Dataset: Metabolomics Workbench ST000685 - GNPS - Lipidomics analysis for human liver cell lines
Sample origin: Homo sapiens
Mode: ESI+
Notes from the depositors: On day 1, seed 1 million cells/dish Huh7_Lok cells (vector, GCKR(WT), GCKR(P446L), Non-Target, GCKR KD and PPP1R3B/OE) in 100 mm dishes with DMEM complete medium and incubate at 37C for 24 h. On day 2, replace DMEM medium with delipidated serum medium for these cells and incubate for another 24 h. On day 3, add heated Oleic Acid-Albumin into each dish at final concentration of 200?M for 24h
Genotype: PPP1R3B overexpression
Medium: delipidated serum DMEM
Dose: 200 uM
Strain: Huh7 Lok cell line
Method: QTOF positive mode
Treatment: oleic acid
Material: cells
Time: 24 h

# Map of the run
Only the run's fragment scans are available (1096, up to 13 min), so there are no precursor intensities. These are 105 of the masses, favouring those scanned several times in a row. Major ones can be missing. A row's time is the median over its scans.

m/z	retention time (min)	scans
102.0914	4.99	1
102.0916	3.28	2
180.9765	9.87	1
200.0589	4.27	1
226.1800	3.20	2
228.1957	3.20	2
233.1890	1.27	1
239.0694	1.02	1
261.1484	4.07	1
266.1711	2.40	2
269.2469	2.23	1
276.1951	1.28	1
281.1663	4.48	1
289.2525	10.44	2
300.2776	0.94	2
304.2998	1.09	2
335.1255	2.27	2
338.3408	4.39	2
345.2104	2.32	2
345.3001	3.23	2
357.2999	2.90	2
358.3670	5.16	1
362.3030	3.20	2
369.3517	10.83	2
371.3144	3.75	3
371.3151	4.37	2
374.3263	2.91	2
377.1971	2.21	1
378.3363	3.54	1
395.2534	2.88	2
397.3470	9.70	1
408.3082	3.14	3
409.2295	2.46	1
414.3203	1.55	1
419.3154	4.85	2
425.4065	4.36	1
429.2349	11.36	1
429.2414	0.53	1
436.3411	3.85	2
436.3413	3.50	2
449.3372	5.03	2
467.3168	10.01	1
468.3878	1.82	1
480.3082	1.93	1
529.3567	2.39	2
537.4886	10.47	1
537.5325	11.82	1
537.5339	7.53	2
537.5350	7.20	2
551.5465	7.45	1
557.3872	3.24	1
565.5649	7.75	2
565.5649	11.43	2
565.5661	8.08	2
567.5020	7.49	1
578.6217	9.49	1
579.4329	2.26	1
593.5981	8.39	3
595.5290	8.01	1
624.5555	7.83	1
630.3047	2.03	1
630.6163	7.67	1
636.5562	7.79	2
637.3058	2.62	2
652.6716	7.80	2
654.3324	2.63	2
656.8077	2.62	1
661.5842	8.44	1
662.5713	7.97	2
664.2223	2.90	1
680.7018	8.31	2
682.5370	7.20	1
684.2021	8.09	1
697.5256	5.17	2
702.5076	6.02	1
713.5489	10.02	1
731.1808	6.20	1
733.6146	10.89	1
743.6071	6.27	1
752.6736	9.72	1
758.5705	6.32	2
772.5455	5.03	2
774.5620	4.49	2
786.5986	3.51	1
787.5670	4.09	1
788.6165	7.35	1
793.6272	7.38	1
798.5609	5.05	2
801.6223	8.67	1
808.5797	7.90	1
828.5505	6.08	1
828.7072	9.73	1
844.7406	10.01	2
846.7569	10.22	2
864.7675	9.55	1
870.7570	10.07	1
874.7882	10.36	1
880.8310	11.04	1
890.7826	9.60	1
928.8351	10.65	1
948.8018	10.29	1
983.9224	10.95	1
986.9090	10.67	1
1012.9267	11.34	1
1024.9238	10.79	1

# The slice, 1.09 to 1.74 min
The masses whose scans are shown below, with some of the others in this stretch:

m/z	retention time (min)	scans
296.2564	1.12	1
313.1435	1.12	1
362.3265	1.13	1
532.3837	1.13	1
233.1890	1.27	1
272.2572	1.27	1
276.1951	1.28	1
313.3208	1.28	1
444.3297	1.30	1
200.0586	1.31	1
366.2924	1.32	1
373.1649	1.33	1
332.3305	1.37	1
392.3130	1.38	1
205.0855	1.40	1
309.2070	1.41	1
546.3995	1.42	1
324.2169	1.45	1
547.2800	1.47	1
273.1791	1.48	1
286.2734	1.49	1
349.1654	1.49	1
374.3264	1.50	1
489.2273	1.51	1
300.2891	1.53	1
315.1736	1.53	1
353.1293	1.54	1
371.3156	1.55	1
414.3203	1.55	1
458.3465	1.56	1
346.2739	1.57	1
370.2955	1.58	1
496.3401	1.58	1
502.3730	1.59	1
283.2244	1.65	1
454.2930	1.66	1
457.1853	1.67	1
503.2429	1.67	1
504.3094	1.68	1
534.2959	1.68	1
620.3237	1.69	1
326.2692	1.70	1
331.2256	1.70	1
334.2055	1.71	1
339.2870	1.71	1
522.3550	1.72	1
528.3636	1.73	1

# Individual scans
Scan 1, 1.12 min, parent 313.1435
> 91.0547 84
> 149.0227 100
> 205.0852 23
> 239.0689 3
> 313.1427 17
The ion is C19H21O4+. Confidence 1.00. Class: Benzene and substituted derivatives.
Assigned peaks: m/z 91.0547 C7H7+; m/z 149.0227 C8H5O3+; m/z 205.0852 C12H13O3+; m/z 313.1427 precursor

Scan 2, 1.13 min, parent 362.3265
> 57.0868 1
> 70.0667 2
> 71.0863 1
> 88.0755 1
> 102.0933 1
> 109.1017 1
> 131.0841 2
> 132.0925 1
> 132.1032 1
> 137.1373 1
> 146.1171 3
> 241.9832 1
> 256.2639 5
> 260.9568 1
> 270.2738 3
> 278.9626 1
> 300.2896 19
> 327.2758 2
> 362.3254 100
[M+H]+ of C20H43NO4; a weak lead is CCCCCCCCCCCCN(CCOCCO)CCOCCO or something close to it. Confidence 0.59. Class: Organonitrogen compounds.
Assigned peaks: m/z 88.0755 C4H10NO+; m/z 109.1017 C8H13+; m/z 146.1171 C7H16NO2+; m/z 256.2639 C16H34NO+; m/z 300.2896 C18H38NO2+ (C2H6O2 lost); m/z 362.3254 precursor

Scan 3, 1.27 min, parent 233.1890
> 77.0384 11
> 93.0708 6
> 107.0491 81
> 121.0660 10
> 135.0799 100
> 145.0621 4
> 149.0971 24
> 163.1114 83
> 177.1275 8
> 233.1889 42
The ion is C16H25O+. Confidence 0.99.
Assigned peaks: m/z 77.0384 C6H5+; m/z 93.0708 C7H9+; m/z 107.0491 C7H7O+; m/z 135.0799 C9H11O+ (C7H14 lost); m/z 163.1114 C11H15O+ (C5H10 lost); m/z 177.1275 C12H17O+ (C4H8 lost); m/z 233.1889 precursor

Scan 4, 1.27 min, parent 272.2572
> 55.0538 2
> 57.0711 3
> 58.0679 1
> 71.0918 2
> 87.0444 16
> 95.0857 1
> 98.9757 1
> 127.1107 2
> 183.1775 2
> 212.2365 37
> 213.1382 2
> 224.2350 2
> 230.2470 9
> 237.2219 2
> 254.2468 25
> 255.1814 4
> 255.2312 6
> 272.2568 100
Ion C16H34NO2+, likely [M+H]+ of C16H33NO2; structure open. Confidence 0.94.
Structure candidates for C16H33NO2 [M+H]+, most likely first: CCCCCCCCCCCCNCCOC(C)=O (in silico) 0.13; none of these 0.87
Assigned peaks: m/z 55.0538 C4H7+; m/z 87.0444 C4H7O2+; m/z 127.1107 C8H15O+; m/z 212.2365 C14H30N+ (C2H4O2 lost); m/z 230.2470 C14H32NO+ (C2H2O lost); m/z 237.2219 C16H29O+ (H2O + NH3 lost); m/z 254.2468 C16H32NO+ (H2O lost); m/z 255.2312 C16H31O2+ (NH3 lost); m/z 272.2568 precursor

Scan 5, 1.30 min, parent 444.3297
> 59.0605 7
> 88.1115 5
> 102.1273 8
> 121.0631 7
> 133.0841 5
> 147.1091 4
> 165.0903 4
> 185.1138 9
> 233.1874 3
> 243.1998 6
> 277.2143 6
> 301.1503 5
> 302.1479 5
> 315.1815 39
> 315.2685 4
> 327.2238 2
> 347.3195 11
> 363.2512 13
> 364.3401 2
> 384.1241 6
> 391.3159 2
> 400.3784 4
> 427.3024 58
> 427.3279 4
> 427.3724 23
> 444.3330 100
Best ion formula, uncertain: C24H46NO6+. This spectrum alone may not be enough to confirm it. Confidence 0.60.
Structure candidates for C24H42O6 [M+NH4]+, most likely first: CC(C)(C)CC(C)(C)c1ccc(OCCOCCOCCOCCOCCO)cc1 0.39; none of these 0.61
Assigned peaks: m/z 165.0903 C10H13O2+; m/z 315.1815 C16H27O6+; m/z 315.2685 C22H35O+; m/z 347.3195 C23H41NO+•; m/z 363.2512 C22H35O4+; m/z 427.3024 C24H43O6+ (NH3 lost); m/z 444.3330 precursor

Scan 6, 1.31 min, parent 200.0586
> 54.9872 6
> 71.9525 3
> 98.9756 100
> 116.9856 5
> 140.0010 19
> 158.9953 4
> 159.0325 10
Probably not a sample metabolite as such: calcium adduct ion, CaC7H14NO3+. Confidence 0.58.

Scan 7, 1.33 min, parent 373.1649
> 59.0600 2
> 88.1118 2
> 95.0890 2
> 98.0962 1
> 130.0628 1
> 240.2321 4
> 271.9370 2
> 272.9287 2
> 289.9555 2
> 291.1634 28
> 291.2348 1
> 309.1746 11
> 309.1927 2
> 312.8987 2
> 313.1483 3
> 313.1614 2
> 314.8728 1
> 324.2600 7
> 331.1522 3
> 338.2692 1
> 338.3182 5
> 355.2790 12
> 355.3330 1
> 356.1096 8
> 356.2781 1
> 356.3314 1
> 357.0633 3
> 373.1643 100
By mass alone: 88.1118 C5H14N+, 59.0600 C2H7N2+.

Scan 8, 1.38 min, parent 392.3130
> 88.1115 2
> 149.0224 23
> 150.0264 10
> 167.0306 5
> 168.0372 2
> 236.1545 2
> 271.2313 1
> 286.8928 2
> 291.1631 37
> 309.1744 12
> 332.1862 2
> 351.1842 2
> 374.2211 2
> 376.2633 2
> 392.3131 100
The ion is C22H43NNaO3+. Another ion of the same compound would help confirm this.

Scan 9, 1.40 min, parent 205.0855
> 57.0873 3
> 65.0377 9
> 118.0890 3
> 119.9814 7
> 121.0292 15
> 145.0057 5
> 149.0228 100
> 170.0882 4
The ion is C12H13O3+. Confidence 1.00. Class: Benzene and substituted derivatives.
Assigned peaks: m/z 65.0377 C5H5+; m/z 121.0292 C7H5O2+ (C5H8O lost); m/z 149.0228 C8H5O3+ (C4H8 lost)

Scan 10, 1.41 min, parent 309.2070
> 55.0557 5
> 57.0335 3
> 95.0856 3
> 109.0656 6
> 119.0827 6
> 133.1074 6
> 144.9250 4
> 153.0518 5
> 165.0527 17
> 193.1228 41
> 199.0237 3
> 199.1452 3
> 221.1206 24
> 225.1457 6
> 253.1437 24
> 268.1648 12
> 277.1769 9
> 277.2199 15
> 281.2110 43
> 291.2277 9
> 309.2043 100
The ion is C18H29O4+. A better scan would help confirm this. Confidence 0.97.
Assigned peaks: m/z 57.0335 C3H5O+; m/z 95.0856 C7H11+; m/z 109.0656 C7H9O+; m/z 193.1228 C12H17O2+; m/z 253.1437 C14H21O4+ (C4H8 lost); m/z 268.1648 C15H24O4+•; m/z 281.2110 C17H29O3+ (CO lost); m/z 309.2043 precursor

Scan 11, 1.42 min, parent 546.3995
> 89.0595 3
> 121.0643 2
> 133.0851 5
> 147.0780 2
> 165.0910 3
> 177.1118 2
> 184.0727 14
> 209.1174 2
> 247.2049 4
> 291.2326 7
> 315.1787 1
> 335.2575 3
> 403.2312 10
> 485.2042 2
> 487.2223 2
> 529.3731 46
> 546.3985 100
Losses from the precursor: NH3 to 529.3731. By mass alone: 89.0595 C4H9O2+.

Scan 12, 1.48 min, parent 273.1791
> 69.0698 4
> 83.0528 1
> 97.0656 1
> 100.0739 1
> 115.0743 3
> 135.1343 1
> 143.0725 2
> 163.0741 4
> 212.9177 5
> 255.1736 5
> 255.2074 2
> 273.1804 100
By mass alone: 69.0698 C5H9+.

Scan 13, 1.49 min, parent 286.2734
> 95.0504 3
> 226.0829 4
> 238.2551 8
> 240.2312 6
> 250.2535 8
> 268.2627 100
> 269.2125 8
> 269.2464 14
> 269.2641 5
The ion is C17H36NO2+. A better scan would help confirm this. Confidence 0.90.
Assigned peaks: m/z 240.2312 C15H30NO+ (C2H6O lost); m/z 250.2535 C17H32N+ (2 H2O lost); m/z 268.2627 C17H34NO+ (H2O lost); m/z 269.2464 C17H33O2+ (NH3 lost)

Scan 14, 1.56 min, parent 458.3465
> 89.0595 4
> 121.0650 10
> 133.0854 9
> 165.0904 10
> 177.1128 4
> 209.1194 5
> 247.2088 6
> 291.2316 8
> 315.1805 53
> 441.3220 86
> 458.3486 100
Ion C25H48NO6+, likely [M+NH4]+ of C25H44O6; structure open. Confidence 0.99. Class: Benzene and substituted derivatives.
Structure candidates for C25H44O6 [M+NH4]+, most likely first: CCCCCCC(C)(C)c1ccc(OCCOCCOCCOCCOCCO)cc1 0.50; CCCCCCCCCc1ccc(OCCOCCOCCOCCOCCO)cc1 0.06; CCC(C)CCC(CC)c1ccc(OCCOCCOCCOCCOCCO)cc1 0.04; CCCCCC(C)(CC)c1ccc(OCCOCCOCCOCCOCCO)cc1 0.04; none of these 0.36
Assigned peaks: m/z 121.0650 C8H9O+; m/z 165.0904 C10H13O2+; m/z 315.1805 C16H27O6+; m/z 441.3220 C25H45O6+ (NH3 lost); m/z 458.3486 precursor

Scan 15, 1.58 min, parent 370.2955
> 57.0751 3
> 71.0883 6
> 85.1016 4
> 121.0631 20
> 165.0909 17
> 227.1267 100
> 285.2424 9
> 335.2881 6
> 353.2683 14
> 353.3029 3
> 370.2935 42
Ion C21H40NO4+, likely [M+NH4]+ of C21H36O4; structure open. Confidence 0.98.
Structure candidates for C21H36O4 [M+NH4]+, most likely first: CCCCCCC(C)(C)c1ccc(OCCOCCOCCO)cc1 0.43; 2-[2-[2-(4-nonylphenoxy)ethoxy]ethoxy]ethanol, CCCCCCCCCc1ccc(OCCOCCOCCO)cc1 0.03; none of these 0.54
Assigned peaks: m/z 85.1016 C6H13+; m/z 165.0909 C10H13O2+; m/z 227.1267 C12H19O4+; m/z 285.2424 C17H33O3+ (C4H7NO lost); m/z 353.2683 C21H37O4+ (NH3 lost); m/z 370.2935 precursor

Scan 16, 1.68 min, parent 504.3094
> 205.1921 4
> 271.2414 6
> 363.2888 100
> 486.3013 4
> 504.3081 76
Fragments are those of a lysophosphatidylethanolamine. Mass fits LPE 20:3, C25H46NO7P, as [M+H]+. The chain is known only by its carbons and double bonds.
Assigned peaks: m/z 271.2414 C20H31+; m/z 363.2888 C23H39O3+; m/z 504.3081 precursor

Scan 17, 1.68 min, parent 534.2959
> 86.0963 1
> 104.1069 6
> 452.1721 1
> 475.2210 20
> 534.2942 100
Ion C24H50KNO7P+, likely [M+K]+ of C24H50NO7P; structure open. Confidence 0.83. Class: Glycerophospholipids.
Assigned peaks: m/z 104.1069 C5H14NO+; m/z 475.2210 C21H41KO7P+ (C3H9N lost); m/z 534.2942 precursor

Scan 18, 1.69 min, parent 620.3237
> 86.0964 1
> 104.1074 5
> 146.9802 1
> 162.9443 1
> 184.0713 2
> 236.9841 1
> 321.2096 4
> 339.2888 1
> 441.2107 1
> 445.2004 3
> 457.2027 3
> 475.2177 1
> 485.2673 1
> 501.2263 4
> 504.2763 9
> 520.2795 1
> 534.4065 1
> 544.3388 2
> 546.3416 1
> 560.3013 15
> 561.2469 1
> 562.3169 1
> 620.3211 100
Losses from the precursor: C2H4O2 to 560.3013. By mass alone: 104.1074 C5H14NO+. Commonly read as 104.1074 (choline), though other structures fit.

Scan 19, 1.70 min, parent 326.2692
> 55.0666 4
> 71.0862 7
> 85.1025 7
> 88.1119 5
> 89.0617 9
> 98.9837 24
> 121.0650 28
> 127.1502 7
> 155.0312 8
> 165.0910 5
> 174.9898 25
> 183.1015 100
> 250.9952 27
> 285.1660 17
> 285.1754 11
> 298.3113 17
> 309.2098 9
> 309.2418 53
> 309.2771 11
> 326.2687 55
Best ion formula, uncertain: C19H36NO3+. A better scan would help confirm this. Confidence 0.78.
Structure candidates for C19H32O3 [M+NH4]+, most likely first: 2-[2-(4-nonylphenoxy)ethoxy]ethanol, CCCCCCCCCc1ccc(OCCOCCO)cc1 0.17; 2-[2-[4-(7-methyloctyl)phenoxy]ethoxy]ethanol, CC(C)CCCCCCc1ccc(OCCOCCO)cc1 0.03; none of these 0.80
Assigned peaks: m/z 71.0862 C5H11+; m/z 121.0650 C8H9O+; m/z 165.0910 C10H13O2+; m/z 183.1015 C10H15O3+; m/z 309.2418 C19H33O3+ (NH3 lost); m/z 326.2687 precursor

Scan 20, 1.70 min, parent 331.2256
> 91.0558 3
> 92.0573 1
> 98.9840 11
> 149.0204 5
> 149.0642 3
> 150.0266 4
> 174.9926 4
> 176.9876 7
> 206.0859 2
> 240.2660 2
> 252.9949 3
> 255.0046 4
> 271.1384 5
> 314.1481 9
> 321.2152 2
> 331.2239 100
Best ion formula, uncertain: C19H32NaO3+. Another ion of the same compound would help confirm this.

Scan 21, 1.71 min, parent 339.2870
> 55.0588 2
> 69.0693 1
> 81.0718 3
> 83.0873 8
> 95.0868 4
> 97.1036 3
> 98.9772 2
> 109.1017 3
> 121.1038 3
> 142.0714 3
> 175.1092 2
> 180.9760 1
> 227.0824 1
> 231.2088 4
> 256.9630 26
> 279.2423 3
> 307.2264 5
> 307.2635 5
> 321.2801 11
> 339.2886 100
Best ion formula, uncertain: C21H39O3+. A better scan would help confirm this.

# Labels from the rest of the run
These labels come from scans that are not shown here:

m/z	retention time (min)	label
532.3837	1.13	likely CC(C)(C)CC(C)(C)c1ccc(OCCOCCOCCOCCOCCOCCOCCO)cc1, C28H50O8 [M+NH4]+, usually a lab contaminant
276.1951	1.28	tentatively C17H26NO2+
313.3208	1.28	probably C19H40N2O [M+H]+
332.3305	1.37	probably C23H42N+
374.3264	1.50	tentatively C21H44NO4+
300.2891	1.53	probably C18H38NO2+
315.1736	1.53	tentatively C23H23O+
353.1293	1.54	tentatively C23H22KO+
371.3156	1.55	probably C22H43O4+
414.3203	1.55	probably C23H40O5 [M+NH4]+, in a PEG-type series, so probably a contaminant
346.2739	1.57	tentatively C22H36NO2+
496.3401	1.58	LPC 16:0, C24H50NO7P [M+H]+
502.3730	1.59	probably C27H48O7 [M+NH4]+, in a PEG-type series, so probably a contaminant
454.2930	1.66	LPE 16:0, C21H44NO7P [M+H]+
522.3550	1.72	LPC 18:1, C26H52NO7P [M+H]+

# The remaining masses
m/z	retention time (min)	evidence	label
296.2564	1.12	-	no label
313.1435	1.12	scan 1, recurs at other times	C19H21O4+ (perhaps background, or a peak's tail)
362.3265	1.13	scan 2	tentatively CCCCCCCCCCCCN(CCOCCO)CCOCCO or an isomer, C20H43NO4 [M+H]+, usually a lab contaminant
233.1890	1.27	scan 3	C16H25O+
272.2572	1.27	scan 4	probably C16H33NO2 [M+H]+
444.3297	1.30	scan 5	tentatively C24H46NO6+
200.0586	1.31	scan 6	probably a calcium adduct ion
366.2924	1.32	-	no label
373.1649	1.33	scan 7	no label
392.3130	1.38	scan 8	probably C22H43NNaO3+
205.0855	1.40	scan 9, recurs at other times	C12H13O3+ (perhaps background, or a peak's tail)
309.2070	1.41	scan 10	probably C18H29O4+
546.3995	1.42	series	probably an ethoxylated polymer, in a series 44.026 Da apart in neutral mass
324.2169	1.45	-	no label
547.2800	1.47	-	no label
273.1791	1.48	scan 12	no label
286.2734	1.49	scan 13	probably C17H36NO2+
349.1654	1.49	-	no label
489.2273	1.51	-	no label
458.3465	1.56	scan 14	probably C25H44O6 [M+NH4]+, in a PEG-type series, so probably a contaminant
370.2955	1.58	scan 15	probably C21H36O4 [M+NH4]+, in a PEG-type series, so probably a contaminant
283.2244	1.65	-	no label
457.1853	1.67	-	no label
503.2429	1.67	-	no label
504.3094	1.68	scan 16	LPE 20:3, C25H46NO7P [M+H]+
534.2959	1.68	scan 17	probably C24H50NO7P [M+K]+
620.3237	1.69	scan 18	no label
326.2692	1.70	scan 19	tentatively C19H36NO3+, in a PEG-type series, so probably a contaminant
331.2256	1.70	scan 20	tentatively C19H32NaO3+
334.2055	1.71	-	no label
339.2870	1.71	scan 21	tentatively C21H39O3+
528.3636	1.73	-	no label